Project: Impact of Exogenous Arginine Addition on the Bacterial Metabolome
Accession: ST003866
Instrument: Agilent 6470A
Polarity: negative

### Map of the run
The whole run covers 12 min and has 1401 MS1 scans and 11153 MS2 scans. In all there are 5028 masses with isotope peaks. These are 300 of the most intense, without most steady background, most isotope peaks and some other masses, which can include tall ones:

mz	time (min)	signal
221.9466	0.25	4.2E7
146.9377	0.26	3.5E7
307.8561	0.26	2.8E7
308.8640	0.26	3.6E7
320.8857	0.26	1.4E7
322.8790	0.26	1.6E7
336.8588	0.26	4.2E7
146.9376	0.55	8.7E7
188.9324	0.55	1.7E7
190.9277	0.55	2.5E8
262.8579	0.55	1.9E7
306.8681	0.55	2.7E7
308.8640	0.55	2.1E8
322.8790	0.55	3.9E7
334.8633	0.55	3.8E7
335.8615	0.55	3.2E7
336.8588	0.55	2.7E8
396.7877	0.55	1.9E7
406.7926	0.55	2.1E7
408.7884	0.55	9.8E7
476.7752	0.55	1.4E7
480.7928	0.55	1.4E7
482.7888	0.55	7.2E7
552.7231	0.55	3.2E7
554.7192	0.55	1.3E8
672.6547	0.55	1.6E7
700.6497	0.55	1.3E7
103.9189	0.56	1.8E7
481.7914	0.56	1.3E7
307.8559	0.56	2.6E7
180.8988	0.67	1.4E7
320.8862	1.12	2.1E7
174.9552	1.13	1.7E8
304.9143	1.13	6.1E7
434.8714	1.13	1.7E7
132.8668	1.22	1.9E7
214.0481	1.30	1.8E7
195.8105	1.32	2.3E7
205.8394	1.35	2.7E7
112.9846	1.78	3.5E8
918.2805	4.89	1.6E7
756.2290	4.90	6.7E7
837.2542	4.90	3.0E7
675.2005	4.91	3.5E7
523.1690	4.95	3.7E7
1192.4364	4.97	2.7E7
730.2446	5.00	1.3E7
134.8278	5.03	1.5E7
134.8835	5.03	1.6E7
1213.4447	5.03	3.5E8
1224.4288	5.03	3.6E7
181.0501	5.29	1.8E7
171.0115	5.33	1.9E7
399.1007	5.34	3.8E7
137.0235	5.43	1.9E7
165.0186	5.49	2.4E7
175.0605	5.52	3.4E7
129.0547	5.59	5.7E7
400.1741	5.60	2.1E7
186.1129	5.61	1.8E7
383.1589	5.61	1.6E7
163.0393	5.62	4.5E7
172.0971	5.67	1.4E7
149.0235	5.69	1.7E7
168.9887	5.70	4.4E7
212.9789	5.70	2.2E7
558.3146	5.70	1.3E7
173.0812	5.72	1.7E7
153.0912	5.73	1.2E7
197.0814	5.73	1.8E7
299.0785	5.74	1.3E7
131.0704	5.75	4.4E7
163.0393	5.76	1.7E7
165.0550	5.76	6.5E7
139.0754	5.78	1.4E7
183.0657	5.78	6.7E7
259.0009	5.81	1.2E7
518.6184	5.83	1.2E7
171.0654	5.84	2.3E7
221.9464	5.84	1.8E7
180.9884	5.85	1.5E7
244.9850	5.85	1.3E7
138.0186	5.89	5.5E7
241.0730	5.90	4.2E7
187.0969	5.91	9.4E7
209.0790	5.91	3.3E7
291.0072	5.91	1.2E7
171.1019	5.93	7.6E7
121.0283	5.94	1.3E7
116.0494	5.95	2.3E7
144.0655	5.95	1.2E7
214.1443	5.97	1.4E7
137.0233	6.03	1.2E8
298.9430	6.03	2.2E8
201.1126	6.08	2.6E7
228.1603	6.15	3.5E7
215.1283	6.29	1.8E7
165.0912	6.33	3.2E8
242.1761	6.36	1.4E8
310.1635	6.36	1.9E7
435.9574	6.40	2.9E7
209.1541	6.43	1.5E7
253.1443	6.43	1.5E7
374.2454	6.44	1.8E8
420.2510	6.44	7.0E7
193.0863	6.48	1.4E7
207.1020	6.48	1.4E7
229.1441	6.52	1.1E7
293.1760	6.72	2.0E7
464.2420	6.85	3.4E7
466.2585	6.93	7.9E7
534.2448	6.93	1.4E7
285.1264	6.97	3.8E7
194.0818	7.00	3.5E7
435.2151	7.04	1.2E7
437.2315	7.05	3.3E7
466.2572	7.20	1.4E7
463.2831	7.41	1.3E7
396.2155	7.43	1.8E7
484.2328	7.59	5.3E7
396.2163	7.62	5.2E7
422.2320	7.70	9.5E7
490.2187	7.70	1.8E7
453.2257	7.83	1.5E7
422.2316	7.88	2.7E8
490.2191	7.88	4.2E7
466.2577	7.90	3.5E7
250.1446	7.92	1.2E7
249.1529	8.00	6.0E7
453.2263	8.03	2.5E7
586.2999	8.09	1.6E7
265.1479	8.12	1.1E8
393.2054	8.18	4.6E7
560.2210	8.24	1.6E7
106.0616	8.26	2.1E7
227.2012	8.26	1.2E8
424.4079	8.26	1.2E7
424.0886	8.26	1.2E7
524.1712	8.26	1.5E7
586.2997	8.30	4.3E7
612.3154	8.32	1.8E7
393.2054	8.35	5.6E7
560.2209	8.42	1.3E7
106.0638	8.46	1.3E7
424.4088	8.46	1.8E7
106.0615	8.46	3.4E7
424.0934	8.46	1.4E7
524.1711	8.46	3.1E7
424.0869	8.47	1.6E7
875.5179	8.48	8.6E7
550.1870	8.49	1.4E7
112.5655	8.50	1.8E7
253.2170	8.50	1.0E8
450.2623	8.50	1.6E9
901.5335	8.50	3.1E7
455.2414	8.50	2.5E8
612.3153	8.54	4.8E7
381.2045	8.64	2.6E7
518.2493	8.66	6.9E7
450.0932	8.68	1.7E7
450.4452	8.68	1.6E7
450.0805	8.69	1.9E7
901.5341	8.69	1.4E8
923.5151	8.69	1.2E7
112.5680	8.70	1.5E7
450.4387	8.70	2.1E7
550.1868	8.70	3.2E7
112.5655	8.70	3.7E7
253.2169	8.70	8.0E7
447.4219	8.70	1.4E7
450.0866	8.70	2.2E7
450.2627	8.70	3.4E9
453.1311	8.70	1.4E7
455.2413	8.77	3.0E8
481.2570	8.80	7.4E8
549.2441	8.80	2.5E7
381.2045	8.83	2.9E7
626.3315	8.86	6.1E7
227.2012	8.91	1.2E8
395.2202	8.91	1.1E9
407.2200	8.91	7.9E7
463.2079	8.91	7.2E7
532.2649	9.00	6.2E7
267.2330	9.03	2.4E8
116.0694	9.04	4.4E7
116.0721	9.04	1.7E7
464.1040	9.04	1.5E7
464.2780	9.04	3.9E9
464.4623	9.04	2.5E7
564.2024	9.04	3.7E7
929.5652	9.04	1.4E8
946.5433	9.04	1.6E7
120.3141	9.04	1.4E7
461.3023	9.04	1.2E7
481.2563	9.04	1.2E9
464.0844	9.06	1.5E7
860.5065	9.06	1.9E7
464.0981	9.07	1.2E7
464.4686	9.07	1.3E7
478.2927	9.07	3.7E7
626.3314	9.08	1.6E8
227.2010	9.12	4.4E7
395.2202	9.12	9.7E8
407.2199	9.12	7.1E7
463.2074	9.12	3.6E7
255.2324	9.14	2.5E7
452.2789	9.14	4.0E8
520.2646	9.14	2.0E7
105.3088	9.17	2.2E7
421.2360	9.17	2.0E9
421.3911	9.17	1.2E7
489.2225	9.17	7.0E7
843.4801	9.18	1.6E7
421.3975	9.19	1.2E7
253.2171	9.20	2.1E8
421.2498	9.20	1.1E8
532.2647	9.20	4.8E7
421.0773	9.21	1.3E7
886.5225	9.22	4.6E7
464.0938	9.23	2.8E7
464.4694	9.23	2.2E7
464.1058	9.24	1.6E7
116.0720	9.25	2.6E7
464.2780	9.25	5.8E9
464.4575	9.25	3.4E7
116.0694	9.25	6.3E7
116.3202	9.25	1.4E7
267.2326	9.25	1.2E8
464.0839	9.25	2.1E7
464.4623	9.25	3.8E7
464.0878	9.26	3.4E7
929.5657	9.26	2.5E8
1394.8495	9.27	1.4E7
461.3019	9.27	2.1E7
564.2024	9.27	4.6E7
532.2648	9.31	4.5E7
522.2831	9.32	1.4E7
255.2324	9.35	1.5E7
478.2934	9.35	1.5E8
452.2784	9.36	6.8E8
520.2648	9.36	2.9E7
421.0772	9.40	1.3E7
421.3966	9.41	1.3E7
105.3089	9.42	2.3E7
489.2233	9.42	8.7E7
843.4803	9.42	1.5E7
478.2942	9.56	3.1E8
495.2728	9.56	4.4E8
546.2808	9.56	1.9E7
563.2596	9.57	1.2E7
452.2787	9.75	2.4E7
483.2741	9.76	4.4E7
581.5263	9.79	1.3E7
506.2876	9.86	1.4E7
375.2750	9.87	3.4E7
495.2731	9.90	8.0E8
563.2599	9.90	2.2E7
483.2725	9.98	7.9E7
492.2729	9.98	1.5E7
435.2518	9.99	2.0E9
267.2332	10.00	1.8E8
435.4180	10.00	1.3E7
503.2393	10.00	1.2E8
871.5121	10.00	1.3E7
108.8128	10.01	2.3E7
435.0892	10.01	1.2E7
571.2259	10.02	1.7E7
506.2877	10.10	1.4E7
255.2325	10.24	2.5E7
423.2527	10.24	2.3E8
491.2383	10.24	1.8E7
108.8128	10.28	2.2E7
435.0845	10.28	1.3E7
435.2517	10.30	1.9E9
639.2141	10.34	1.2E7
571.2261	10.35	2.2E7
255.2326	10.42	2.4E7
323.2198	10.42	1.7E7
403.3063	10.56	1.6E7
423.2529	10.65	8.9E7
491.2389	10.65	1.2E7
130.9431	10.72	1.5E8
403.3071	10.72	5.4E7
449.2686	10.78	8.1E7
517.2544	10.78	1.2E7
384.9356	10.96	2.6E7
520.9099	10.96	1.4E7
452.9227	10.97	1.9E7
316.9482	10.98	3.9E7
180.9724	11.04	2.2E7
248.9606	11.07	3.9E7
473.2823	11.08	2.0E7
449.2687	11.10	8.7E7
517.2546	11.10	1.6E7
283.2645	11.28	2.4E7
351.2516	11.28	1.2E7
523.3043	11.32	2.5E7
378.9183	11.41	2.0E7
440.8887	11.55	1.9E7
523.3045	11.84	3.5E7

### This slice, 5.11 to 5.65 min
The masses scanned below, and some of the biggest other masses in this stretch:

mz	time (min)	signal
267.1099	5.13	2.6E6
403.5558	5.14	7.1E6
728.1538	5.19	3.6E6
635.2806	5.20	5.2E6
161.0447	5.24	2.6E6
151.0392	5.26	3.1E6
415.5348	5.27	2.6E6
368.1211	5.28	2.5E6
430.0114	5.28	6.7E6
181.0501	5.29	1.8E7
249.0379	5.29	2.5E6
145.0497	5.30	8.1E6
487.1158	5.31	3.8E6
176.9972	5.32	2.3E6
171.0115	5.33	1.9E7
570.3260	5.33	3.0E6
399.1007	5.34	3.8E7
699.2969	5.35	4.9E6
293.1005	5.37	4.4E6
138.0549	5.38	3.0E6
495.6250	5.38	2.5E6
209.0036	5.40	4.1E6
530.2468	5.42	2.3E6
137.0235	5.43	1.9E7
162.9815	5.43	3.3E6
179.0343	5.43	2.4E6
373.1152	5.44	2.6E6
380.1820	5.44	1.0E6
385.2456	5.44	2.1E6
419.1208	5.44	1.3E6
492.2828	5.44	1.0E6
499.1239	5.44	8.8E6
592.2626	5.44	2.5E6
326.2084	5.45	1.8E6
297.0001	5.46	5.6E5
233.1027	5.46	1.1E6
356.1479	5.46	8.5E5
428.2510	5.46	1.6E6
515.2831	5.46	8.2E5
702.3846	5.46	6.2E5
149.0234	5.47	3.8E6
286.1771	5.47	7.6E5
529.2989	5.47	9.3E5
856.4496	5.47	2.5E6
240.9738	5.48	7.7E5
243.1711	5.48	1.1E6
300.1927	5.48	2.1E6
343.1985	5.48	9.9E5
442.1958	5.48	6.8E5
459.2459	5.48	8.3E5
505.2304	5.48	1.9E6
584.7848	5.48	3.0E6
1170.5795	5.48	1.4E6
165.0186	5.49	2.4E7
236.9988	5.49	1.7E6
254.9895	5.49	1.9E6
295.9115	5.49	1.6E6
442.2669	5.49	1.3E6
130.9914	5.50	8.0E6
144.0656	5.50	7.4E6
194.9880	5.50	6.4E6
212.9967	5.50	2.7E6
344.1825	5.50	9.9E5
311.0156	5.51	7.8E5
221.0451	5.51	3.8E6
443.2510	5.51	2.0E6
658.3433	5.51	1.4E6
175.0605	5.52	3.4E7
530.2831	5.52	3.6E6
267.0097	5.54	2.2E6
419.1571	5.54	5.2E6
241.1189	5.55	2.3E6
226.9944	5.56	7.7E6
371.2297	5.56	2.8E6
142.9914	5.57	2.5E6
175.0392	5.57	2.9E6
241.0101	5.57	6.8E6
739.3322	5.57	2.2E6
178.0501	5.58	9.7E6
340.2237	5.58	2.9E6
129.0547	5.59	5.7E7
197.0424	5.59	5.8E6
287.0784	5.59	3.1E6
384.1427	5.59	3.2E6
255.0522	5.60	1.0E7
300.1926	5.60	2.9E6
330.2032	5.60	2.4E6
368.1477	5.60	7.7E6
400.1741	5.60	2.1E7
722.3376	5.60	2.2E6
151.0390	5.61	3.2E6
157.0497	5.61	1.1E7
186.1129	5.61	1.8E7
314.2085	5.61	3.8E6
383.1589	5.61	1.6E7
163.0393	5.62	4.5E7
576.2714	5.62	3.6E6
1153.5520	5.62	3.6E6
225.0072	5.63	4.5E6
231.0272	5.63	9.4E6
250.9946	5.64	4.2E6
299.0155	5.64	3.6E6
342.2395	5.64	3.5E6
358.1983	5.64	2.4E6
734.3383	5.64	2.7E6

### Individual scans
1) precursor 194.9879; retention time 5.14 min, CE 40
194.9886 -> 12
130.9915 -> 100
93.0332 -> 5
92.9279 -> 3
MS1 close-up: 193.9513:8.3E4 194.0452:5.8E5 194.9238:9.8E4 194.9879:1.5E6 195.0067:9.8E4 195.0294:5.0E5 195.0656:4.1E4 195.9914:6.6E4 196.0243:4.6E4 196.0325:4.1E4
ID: Candidate ion formulas, none certain: C5H8O4PS-, score 0.24.

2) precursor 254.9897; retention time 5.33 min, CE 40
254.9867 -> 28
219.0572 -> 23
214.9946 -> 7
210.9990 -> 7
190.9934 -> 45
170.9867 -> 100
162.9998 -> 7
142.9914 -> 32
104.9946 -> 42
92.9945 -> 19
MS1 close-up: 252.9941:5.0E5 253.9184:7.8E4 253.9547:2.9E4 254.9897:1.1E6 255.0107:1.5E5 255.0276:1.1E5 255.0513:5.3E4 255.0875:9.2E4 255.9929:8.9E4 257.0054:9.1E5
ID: Ion formula probably C6H2F7O3-. (p = 0.89).
Peak formulas, by exact mass: m/z 254.9867 precursor | m/z 210.9990 C5H2F7O- loss of CO2 | m/z 190.9934 C5HF6O- loss of CHFO2 | m/z 162.9998 C4HF6- loss of C2HFO3 | m/z 142.9914 C4F5- | m/z 104.9946 C4F3- | m/z 92.9945 C3F3-

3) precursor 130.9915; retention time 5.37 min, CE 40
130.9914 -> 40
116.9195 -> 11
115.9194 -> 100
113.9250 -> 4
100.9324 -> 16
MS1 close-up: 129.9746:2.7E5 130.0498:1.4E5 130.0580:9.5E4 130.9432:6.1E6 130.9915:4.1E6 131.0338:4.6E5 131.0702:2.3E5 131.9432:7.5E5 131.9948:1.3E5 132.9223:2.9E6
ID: Reads as inorganic or metal-containing ion. (p = 0.80) The spectrum may be mixed.

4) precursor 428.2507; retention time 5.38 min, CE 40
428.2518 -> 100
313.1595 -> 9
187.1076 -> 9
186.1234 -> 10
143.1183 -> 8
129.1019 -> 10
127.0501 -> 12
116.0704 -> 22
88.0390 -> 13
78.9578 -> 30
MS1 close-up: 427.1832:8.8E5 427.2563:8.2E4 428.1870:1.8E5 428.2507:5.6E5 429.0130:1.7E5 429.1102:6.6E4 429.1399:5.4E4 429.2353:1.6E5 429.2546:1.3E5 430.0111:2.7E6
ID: Unassigned.

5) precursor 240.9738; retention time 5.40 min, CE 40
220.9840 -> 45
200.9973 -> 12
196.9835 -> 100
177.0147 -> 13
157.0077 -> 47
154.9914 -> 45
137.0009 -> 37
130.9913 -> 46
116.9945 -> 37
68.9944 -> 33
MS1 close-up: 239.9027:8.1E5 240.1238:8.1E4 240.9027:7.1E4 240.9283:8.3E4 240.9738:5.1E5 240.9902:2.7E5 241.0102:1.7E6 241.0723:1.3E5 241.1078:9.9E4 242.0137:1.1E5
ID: Ion formula probably C5F7O3-. (p = 0.67) The spectrum may be mixed.
Peak formulas, by exact mass: m/z 196.9835 C4F7O- loss of CO2 | m/z 116.9945 C5F3- | m/z 68.9944 CF3-

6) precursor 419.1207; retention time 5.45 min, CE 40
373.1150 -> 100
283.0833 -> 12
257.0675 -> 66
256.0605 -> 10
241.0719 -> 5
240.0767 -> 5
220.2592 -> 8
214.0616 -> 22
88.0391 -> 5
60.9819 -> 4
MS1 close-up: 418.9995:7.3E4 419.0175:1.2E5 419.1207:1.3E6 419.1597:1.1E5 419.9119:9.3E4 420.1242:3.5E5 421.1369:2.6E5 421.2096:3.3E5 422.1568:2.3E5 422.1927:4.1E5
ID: Composition C18H19N4O8-; not identified further. Another ion of the same compound would help confirm this. (p = 0.92).
Peak formulas, by exact mass: m/z 373.1150 C17H17N4O6- loss of CH2O2 | m/z 257.0675 C12H9N4O3- | m/z 256.0605 C14H10NO4- | m/z 240.0767 C13H10N3O2- | m/z 214.0616 C11H8N3O2- | m/z 88.0391 C3H6NO2-

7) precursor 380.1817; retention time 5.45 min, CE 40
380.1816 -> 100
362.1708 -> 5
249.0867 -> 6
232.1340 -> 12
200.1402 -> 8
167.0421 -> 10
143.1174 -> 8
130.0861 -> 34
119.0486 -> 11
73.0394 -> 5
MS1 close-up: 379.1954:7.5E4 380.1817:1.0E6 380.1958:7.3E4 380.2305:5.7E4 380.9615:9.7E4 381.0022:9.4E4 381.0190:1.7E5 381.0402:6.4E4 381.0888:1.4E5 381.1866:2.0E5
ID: Composition C16H27N3NaO6-; not identified further. Another ion of the same compound would help confirm this. (p = 0.93).
Peak formulas, by exact mass: m/z 380.1816 precursor | m/z 362.1708 C16H25N3NaO5- loss of H2O | m/z 232.1340 C14H18NO2- | m/z 167.0421 C5H8N2NaO3- | m/z 143.1174 C7H15N2O- | m/z 130.0861 C6H12NO2- | m/z 73.0394 C2H5N2O-

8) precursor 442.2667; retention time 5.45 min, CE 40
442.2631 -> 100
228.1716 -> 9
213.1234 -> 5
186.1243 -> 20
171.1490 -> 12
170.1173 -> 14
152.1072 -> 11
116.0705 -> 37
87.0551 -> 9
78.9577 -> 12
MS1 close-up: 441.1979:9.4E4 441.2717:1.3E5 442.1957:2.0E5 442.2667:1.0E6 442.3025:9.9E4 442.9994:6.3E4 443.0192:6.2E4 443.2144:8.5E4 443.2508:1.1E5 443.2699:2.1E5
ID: Ion formula probably C20H36N5O6-. Another ion of the same compound would help confirm this. (p = 0.74).
Peak formulas, by exact mass: m/z 442.2631 precursor | m/z 228.1716 C11H22N3O2- | m/z 213.1234 C10H17N2O3- | m/z 186.1243 C8H16N3O2- | m/z 171.1490 C9H19N2O- | m/z 170.1173 C9H16NO2- | m/z 152.1072 C9H14NO- | m/z 116.0705 C5H10NO2- | m/z 87.0551 C3H7N2O-

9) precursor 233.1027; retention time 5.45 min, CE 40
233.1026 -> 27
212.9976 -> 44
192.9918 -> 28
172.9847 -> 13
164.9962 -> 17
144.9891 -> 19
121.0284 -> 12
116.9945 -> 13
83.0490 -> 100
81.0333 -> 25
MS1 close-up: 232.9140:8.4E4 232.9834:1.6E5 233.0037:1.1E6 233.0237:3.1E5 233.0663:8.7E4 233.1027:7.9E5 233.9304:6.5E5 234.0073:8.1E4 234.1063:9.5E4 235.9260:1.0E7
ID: Ion formula probably C10H17O6-. The spectrum may be mixed.

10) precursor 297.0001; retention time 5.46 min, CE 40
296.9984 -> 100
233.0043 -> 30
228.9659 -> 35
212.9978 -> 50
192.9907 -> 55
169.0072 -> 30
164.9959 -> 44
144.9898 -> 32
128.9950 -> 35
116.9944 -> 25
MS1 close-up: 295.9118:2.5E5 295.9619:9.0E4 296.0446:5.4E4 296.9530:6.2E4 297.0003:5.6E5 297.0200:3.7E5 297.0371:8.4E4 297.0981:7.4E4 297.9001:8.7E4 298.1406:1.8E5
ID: Ion formula probably C8H4F7O4-. Another ion of the same compound would help confirm this. (p = 0.74) The spectrum may be mixed.
Peak formulas, by exact mass: m/z 296.9984 precursor | m/z 116.9944 C5F3-

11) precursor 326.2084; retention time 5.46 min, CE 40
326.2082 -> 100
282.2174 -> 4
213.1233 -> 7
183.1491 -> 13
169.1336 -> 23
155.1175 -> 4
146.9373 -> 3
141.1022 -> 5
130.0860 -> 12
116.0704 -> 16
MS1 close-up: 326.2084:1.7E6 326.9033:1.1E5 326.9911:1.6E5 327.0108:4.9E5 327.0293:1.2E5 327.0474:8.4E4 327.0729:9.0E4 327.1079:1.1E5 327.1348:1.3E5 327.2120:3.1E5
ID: Likely formula C16H29N3O4 ([M-H]-, ion C16H28N3O4-). (p = 0.98).
Chance of each structure for C16H29N3O4 [M-H]-: Ile-Pro-Val, CCC(C)C(N)C(=O)N1CCCC1C(=O)NC(C(=O)O)C(C)C 18% | Leu-Pro-Val, CC(C)CC(N)C(=O)N1CCCC1C(=O)NC(C(=O)O)C(C)C 4% | other 78%
Peak formulas, by exact mass: m/z 326.2082 precursor | m/z 282.2174 C15H28N3O2- loss of CO2 | m/z 213.1233 C10H17N2O3- | m/z 183.1491 C10H19N2O- | m/z 169.1336 C9H17N2O- | m/z 155.1175 C8H15N2O- | m/z 141.1022 C7H13N2O- | m/z 130.0860 C6H12NO2- | m/z 116.0704 C5H10NO2-

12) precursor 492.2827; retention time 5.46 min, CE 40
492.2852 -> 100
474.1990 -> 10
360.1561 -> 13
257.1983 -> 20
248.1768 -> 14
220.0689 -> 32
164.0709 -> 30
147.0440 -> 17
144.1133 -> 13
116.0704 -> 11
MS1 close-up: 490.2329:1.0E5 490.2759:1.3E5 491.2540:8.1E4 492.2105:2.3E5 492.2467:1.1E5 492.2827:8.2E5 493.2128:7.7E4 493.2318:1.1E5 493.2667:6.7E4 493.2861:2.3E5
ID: Unknown.

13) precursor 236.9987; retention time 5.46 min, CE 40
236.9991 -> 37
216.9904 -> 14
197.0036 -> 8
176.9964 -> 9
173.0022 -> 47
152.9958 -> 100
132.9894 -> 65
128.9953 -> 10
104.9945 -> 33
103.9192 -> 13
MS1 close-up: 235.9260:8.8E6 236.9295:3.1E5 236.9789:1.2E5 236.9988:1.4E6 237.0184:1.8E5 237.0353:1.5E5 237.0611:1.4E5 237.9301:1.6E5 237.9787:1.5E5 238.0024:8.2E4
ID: Composition C6H3F6O3-; not identified further. (p = 0.98).
Peak formulas, by exact mass: m/z 236.9991 precursor | m/z 216.9904 C6H2F5O3- loss of HF | m/z 176.9964 C4H2F5O2- loss of C2HFO | m/z 173.0022 C5H2F5O- loss of CHFO2 | m/z 132.9894 C5F3O- | m/z 104.9945 C4F3-

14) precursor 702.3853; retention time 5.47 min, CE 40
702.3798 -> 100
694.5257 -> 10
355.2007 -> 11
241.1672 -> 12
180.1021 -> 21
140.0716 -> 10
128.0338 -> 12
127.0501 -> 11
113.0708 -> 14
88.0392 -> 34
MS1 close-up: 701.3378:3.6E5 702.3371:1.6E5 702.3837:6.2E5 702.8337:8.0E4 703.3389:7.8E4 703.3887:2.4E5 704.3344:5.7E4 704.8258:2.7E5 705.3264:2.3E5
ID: No annotation.

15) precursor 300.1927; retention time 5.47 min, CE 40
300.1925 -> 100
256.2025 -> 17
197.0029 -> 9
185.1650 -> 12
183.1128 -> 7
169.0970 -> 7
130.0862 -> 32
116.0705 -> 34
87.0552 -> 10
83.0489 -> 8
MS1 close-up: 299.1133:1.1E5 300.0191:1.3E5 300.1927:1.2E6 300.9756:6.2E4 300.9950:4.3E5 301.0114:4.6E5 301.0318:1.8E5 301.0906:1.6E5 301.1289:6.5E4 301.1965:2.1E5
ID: Likely formula C14H27N3O4 ([M-H]-, ion C14H26N3O4-). (p = 0.98).
Peak formulas, by exact mass: m/z 300.1925 precursor | m/z 256.2025 C13H26N3O2- loss of CO2 | m/z 185.1650 C10H21N2O- | m/z 183.1128 C9H15N2O2- | m/z 169.0970 C8H13N2O2- | m/z 130.0862 C6H12NO2- | m/z 116.0705 C5H10NO2- | m/z 87.0552 C3H7N2O- | m/z 83.0489 C5H7O-

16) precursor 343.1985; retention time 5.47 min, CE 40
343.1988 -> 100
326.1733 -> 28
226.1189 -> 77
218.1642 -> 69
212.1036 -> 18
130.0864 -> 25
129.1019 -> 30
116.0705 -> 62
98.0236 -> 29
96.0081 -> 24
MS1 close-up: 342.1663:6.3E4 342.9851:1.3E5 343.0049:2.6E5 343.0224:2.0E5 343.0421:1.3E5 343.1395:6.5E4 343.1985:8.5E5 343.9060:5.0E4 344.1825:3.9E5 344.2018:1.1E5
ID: Likely formula C15H28N4O5 ([M-H]-, ion C15H27N4O5-). (p = 0.95).
Peak formulas, by exact mass: m/z 343.1988 precursor | m/z 326.1733 C15H24N3O5- loss of NH3 | m/z 226.1189 C10H16N3O3- | m/z 218.1642 C13H20N3- | m/z 212.1036 C9H14N3O3- | m/z 130.0864 C6H12NO2- | m/z 129.1019 C6H13N2O- | m/z 116.0705 C5H10NO2- | m/z 98.0236 C4H4NO2- | m/z 96.0081 C4H2NO2-

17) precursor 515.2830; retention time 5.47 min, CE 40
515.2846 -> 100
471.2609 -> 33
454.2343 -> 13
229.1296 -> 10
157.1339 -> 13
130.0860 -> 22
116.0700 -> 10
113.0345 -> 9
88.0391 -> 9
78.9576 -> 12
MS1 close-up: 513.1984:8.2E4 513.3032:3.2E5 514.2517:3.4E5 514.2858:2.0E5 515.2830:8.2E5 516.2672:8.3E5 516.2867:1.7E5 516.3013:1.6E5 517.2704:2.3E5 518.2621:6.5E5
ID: Unknown.

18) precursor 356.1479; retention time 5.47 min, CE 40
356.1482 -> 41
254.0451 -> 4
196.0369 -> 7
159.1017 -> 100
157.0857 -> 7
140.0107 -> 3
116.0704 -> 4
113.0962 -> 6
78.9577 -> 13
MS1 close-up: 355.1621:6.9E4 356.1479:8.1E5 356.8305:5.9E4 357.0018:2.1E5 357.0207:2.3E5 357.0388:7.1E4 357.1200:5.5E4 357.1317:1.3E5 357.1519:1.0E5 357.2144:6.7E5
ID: Candidate ion formulas, none certain: C13H27NO8P-, score 0.63. Assuming C13H27NO8P-: fragment formulas: 196.0369 C5H11NO5P-, 159.1017 C8H15O3-, 157.0857 C8H13O3-, 113.0962 C7H13O-, 78.9577 O3P-.

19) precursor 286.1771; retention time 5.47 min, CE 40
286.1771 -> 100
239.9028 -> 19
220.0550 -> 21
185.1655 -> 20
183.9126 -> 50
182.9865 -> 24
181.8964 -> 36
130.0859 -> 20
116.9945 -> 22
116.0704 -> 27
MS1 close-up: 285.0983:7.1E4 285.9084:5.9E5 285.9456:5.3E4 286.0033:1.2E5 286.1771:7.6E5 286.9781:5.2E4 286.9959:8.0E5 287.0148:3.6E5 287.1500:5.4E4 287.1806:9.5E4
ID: Likely formula C13H25N3O4 ([M-H]-, ion C13H24N3O4-). The spectrum may be mixed.

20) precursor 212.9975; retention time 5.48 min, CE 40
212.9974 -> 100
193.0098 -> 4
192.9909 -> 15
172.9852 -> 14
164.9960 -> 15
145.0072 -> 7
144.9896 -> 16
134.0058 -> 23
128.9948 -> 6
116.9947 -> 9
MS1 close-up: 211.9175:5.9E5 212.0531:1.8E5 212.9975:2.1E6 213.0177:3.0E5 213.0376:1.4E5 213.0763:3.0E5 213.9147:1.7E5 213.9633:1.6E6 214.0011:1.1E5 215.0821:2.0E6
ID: Likely formula C7H3F5O2 ([M-H]-, ion C7H2F5O2-). (p = 0.87).
Peak formulas, by exact mass: m/z 212.9974 precursor | m/z 192.9909 C7HF4O2- loss of HF | m/z 116.9947 C5F3- loss of C2H2F2O2

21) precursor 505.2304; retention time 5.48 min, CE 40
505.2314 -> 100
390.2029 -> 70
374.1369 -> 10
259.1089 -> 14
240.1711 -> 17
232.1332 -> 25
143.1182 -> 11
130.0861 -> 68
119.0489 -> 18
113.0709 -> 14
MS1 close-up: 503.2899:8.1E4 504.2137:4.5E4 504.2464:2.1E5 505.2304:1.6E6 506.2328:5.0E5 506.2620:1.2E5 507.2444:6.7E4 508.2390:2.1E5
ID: Likely formula C24H34N4O8 ([M-H]-, ion C24H33N4O8-). (p = 0.97).
Peak formulas, by exact mass: m/z 505.2314 precursor | m/z 390.2029 C20H28N3O5- | m/z 259.1089 C14H15N2O3- | m/z 240.1711 C12H22N3O2- | m/z 232.1332 C14H18NO2- | m/z 143.1182 C7H15N2O- | m/z 130.0861 C6H12NO2- | m/z 119.0489 C8H7O- | m/z 113.0709 C5H9N2O-

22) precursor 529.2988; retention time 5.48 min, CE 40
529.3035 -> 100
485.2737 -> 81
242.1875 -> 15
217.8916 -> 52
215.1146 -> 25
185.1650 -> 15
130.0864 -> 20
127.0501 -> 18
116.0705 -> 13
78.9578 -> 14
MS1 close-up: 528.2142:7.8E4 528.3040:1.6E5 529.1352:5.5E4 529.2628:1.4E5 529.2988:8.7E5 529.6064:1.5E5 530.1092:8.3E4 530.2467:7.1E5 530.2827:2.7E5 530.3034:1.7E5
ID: No confident match or formula.

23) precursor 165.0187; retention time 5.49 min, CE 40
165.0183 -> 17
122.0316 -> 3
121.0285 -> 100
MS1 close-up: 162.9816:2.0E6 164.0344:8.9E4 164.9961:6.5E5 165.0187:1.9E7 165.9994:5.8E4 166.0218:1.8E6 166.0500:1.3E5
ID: Likely formula C8H6O4 ([M-H]-, ion C8H5O4-). (p = 0.99).
Chance of each structure for C8H6O4 [M-H]-: Terephthalic acid, O=C(O)c1ccc(C(=O)O)cc1 29% | other 71%
Peak formulas, by exact mass: m/z 165.0183 precursor | m/z 121.0285 C7H5O2- loss of CO2

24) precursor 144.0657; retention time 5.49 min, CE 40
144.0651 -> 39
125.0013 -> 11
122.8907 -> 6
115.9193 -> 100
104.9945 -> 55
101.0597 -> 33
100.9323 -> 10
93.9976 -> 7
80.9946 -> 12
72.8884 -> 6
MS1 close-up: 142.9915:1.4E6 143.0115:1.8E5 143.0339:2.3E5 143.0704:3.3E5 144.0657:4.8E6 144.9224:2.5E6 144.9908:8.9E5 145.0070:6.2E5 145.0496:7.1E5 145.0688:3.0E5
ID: Ion formula probably C6H10NO3-. This spectrum alone may not be enough to confirm it. Some main peaks are unassigned, so the spectrum may be mixed.

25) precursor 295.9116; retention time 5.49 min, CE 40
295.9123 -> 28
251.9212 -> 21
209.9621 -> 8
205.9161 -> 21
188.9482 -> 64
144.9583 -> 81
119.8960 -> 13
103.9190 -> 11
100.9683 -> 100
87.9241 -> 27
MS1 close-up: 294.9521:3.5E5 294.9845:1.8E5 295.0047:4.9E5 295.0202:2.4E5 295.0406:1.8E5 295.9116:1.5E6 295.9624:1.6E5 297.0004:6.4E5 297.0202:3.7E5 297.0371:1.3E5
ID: Reads as inorganic or metal-containing ion. (p = 0.80)

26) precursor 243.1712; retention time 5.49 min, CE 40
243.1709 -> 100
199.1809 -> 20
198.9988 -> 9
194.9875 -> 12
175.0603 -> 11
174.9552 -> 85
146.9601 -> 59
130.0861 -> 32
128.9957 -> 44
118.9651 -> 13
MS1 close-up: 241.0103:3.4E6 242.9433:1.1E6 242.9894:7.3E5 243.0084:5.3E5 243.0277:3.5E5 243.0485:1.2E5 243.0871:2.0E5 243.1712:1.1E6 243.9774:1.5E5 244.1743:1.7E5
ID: Likely formula C12H24N2O3 ([M-H]-, ion C12H23N2O3-). Some main peaks are unassigned, so the spectrum may be mixed. The spectrum may be mixed.

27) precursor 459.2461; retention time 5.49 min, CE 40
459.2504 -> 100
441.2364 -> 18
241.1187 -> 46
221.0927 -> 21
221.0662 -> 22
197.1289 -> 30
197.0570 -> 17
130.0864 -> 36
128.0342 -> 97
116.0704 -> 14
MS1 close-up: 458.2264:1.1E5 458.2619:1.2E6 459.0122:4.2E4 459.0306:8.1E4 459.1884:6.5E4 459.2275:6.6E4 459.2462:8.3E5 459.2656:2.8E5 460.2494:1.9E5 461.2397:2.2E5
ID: Neutral losses: H2O to 441.2364.

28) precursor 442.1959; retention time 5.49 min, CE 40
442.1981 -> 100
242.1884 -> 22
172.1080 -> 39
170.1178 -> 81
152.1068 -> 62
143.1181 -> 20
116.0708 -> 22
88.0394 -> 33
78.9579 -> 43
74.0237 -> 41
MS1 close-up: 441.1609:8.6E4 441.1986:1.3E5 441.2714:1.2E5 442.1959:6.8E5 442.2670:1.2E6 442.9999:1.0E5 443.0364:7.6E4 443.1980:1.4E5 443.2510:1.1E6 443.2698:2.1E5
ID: Unknown. The spectrum may be mixed.

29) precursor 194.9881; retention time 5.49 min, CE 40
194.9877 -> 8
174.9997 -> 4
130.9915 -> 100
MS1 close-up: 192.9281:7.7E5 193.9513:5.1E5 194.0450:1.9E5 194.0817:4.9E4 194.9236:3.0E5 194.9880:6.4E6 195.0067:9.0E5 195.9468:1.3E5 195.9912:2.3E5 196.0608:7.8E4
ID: Ion formula probably C4HF6O2-. (p = 0.64).
Chance of each structure for C4H2F6O2 [M-H]-: 3,3,3-trifluoro-2-(trifluoromethyl)propanoic acid, O=C(O)C(C(F)(F)F)C(F)(F)F 28% | other 72%
Peak formulas, by exact mass: m/z 194.9877 precursor | m/z 130.9915 C3F5- loss of CHFO2

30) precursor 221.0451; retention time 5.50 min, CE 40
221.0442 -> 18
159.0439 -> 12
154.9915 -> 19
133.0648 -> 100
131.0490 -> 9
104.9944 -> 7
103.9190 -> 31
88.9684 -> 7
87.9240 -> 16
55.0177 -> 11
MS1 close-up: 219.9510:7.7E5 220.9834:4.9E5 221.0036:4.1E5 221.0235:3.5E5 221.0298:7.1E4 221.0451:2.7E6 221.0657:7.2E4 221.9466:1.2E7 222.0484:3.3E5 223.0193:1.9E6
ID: Likely formula C11H10O5 ([M-H]-, ion C11H9O5-). (p = 0.99).
Chance of each structure for C11H10O5 [M-H]-: 2-Succinylbenzoate, O=C(O)CCC(=O)c1ccccc1C(=O)O 10% | other 90%
Peak formulas, by exact mass: m/z 221.0442 precursor | m/z 159.0439 C10H7O2- loss of CH2O3 | m/z 133.0648 C9H9O- loss of C2O4 | m/z 131.0490 C9H7O- loss of C2H2O4 | m/z 55.0177 C3H3O-

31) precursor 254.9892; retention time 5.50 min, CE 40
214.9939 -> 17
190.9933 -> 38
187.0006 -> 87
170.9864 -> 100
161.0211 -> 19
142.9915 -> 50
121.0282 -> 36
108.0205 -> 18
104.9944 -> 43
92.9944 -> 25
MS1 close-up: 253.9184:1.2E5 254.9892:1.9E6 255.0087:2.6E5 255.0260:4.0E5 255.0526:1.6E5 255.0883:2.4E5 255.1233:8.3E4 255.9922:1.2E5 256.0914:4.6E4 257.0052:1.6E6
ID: Ion formula probably C6H2F7O3-. (p = 0.75).
Peak formulas, by exact mass: m/z 190.9933 C5HF6O- loss of CHFO2 | m/z 142.9915 C4F5- | m/z 104.9944 C4F3- | m/z 92.9944 C3F3-

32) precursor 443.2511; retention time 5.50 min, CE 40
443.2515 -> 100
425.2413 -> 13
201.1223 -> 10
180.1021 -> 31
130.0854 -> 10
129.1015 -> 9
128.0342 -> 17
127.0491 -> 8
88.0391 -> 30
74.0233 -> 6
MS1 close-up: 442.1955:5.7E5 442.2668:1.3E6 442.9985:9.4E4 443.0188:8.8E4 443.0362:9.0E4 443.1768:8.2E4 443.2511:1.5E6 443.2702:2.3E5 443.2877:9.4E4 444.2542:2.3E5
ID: Composition C20H35N4O7-; not identified further. Another ion of the same compound would help confirm this. (p = 0.94).
Peak formulas, by exact mass: m/z 443.2515 precursor | m/z 425.2413 C20H33N4O6- loss of H2O | m/z 201.1223 C9H17N2O3- | m/z 180.1021 C10H14NO2- | m/z 129.1015 C6H13N2O- | m/z 128.0342 C5H6NO3- | m/z 88.0391 C3H6NO2-

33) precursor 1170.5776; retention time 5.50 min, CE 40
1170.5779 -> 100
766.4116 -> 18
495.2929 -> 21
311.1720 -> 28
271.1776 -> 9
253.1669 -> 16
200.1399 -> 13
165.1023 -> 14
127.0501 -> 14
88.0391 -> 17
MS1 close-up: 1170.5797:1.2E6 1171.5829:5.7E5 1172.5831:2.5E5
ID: Unknown.

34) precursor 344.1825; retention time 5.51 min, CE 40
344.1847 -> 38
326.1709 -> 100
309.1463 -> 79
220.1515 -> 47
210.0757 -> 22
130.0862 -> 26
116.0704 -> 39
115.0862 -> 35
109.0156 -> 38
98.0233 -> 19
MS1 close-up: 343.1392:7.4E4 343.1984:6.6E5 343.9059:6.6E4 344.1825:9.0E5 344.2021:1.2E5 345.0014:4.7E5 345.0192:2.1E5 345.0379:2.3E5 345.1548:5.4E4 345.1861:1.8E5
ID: Likely formula C15H27N3O6 ([M-H]-, ion C15H26N3O6-). (p = 0.95).
Peak formulas, by exact mass: m/z 344.1847 precursor | m/z 326.1709 C15H24N3O5- loss of H2O | m/z 309.1463 C15H21N2O5- loss of H2O + NH3 | m/z 210.0757 C10H12NO4- | m/z 130.0862 C6H12NO2- | m/z 116.0704 C5H10NO2- | m/z 115.0862 C5H11N2O- | m/z 98.0233 C4H4NO2-

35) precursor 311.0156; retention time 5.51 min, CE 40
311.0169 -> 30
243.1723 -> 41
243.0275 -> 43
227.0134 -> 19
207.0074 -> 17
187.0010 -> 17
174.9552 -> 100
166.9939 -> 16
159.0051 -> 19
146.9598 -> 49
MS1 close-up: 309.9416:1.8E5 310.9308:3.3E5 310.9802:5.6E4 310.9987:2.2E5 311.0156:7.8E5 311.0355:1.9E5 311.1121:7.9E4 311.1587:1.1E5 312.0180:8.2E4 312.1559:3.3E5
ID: Ion formula probably C9H6F7O4-. Another ion of the same compound would help confirm this. Some main peaks are unassigned, so the spectrum may be mixed. The spectrum may be mixed.

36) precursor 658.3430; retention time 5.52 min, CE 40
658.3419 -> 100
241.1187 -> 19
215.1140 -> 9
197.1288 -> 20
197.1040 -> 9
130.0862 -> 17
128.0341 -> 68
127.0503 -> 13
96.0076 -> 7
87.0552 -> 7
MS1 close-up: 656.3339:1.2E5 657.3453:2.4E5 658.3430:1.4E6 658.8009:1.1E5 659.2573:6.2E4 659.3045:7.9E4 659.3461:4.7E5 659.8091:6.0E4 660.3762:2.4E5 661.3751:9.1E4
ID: Unassigned.

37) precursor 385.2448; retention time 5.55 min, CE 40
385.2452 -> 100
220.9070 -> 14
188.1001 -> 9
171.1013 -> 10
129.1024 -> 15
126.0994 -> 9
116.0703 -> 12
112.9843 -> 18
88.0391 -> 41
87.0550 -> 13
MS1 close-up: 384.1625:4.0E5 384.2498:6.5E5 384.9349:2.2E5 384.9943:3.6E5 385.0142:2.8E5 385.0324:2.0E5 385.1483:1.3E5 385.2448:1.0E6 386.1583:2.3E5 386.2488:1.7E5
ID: Likely formula C18H34N4O5 ([M-H]-, ion C18H33N4O5-). A better scan would help confirm this. (p = 0.93) The spectrum may be mixed.
Peak formulas, by exact mass: m/z 385.2452 precursor | m/z 171.1013 C9H15O3- | m/z 129.1024 C6H13N2O- | m/z 116.0703 C5H10NO2- | m/z 88.0391 C3H6NO2- | m/z 87.0550 C3H7N2O-

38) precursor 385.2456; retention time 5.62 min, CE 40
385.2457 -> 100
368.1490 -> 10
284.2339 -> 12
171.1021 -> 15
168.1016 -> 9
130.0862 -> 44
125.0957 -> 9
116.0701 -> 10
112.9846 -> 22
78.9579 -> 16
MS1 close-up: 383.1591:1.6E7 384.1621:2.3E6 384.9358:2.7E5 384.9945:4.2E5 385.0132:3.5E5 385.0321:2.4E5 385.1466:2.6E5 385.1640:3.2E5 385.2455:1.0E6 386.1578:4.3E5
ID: Likely formula C18H34N4O5 ([M-H]-, ion C18H33N4O5-). A better scan would help confirm this. (p = 0.93) The spectrum may be mixed.
Peak formulas, by exact mass: m/z 385.2457 precursor | m/z 284.2339 C15H30N3O2- | m/z 171.1021 C9H15O3- | m/z 168.1016 C9H14NO2- | m/z 130.0862 C6H12NO2- | m/z 125.0957 C8H13O-

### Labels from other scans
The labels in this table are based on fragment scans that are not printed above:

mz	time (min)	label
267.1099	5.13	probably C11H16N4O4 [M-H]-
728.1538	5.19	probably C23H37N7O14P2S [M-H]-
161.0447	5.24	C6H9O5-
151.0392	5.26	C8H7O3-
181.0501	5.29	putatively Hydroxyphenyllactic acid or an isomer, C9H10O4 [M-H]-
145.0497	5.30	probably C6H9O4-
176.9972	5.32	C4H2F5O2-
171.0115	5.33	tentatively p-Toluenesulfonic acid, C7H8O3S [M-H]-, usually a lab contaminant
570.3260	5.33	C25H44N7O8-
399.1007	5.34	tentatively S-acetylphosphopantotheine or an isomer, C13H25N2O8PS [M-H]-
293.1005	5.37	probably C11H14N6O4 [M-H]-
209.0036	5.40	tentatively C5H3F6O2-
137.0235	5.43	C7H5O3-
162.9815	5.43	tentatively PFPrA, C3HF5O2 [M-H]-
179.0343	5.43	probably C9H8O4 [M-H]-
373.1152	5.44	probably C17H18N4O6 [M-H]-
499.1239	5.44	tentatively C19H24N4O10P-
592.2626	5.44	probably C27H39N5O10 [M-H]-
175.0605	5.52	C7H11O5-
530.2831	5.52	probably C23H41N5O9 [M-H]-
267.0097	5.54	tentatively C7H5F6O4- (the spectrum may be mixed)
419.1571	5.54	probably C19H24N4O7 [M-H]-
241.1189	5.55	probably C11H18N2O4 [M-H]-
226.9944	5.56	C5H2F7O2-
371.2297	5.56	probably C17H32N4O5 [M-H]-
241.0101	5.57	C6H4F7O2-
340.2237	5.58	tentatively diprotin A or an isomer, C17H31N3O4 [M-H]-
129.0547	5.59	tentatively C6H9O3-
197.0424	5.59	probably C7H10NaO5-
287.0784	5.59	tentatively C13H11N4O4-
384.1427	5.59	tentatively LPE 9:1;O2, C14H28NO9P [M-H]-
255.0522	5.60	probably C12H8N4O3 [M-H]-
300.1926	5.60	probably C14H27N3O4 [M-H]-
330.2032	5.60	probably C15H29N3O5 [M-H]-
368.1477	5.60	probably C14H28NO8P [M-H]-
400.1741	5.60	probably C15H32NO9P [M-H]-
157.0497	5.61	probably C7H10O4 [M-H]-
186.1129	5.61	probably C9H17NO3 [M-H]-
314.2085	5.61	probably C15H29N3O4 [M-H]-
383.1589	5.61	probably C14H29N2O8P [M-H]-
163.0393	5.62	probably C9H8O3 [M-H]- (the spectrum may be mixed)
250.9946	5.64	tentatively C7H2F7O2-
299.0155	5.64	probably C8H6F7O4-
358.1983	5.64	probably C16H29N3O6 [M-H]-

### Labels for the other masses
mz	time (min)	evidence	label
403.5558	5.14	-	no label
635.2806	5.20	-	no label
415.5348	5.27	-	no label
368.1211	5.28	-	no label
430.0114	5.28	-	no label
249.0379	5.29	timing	probably [M-H+HCOONa]- of the molecule that gives 181.0501 (putatively Hydroxyphenyllactic acid or an isomer)
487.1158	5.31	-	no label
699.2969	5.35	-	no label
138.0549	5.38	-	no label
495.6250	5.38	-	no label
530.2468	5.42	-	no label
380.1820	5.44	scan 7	probably C16H27N3NaO6-
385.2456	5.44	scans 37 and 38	probably C18H34N4O5 [M-H]- (the spectrum may be mixed)
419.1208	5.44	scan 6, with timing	probably [M+HCOO]- of the molecule that gives 373.1152 (C17H18N4O6)
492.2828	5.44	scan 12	no label
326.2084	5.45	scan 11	probably C16H29N3O4 [M-H]-
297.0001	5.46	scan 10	tentatively C8H4F7O4- (the spectrum may be mixed)
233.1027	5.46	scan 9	tentatively C10H17O6- (the spectrum may be mixed)
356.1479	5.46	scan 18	no label
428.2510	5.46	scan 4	no label
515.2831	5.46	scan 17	no label
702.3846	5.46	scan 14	no label
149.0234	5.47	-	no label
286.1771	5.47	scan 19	probably C13H25N3O4 [M-H]- (the spectrum may be mixed)
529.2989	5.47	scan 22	no label
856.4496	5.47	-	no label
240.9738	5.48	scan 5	tentatively C5F7O3- (the spectrum may be mixed)
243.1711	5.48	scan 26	probably C12H24N2O3 [M-H]- (the spectrum may be mixed)
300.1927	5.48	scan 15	probably C14H27N3O4 [M-H]-
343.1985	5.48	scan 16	probably C15H28N4O5 [M-H]-
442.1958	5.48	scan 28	no label
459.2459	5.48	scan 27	no label
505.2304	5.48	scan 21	probably C24H34N4O8 [M-H]-
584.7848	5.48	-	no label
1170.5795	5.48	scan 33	no label
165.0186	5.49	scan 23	probably C8H6O4 [M-H]-
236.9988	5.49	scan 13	C6H3F6O3-
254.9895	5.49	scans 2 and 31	tentatively C6H2F7O3-
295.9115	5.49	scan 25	probably an inorganic or metal-containing ion
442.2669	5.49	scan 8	tentatively C20H36N5O6-
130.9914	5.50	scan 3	probably an inorganic or metal-containing ion
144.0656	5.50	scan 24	tentatively C6H10NO3- (the spectrum may be mixed)
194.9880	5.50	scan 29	tentatively C4HF6O2-
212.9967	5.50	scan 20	probably C7H3F5O2 [M-H]-
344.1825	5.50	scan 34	probably C15H27N3O6 [M-H]-
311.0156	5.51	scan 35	tentatively C9H6F7O4- (the spectrum may be mixed)
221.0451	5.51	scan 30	probably C11H10O5 [M-H]-
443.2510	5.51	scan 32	probably C20H35N4O7-
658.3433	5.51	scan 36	no label
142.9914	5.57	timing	probably an in-source fragment of the molecule that gives 254.9895 (tentatively C6H2F7O3-)
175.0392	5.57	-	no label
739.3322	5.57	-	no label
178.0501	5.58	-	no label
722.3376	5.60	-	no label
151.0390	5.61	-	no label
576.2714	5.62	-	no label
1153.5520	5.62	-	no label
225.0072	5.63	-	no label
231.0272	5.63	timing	probably [M-H+HCOONa]- of the molecule that gives 163.0393 (C9H8O3)
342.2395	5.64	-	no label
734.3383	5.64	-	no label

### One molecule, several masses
- At 5.29 min, 2 masses probably come from one molecule, putatively Hydroxyphenyllactic acid or an isomer (C9H10O4): 181.0501 [M-H]- and 249.0379 [M-H+HCOONa]-.
- At 5.44 min, 2 masses probably come from one molecule, C17H18N4O6: 373.1152 [M-H]- and 419.1208 [M+HCOO]-.
- At 5.62 min, 2 masses probably come from one molecule, C9H8O3: 163.0393 [M-H]- and 231.0272 [M-H+HCOONa]-.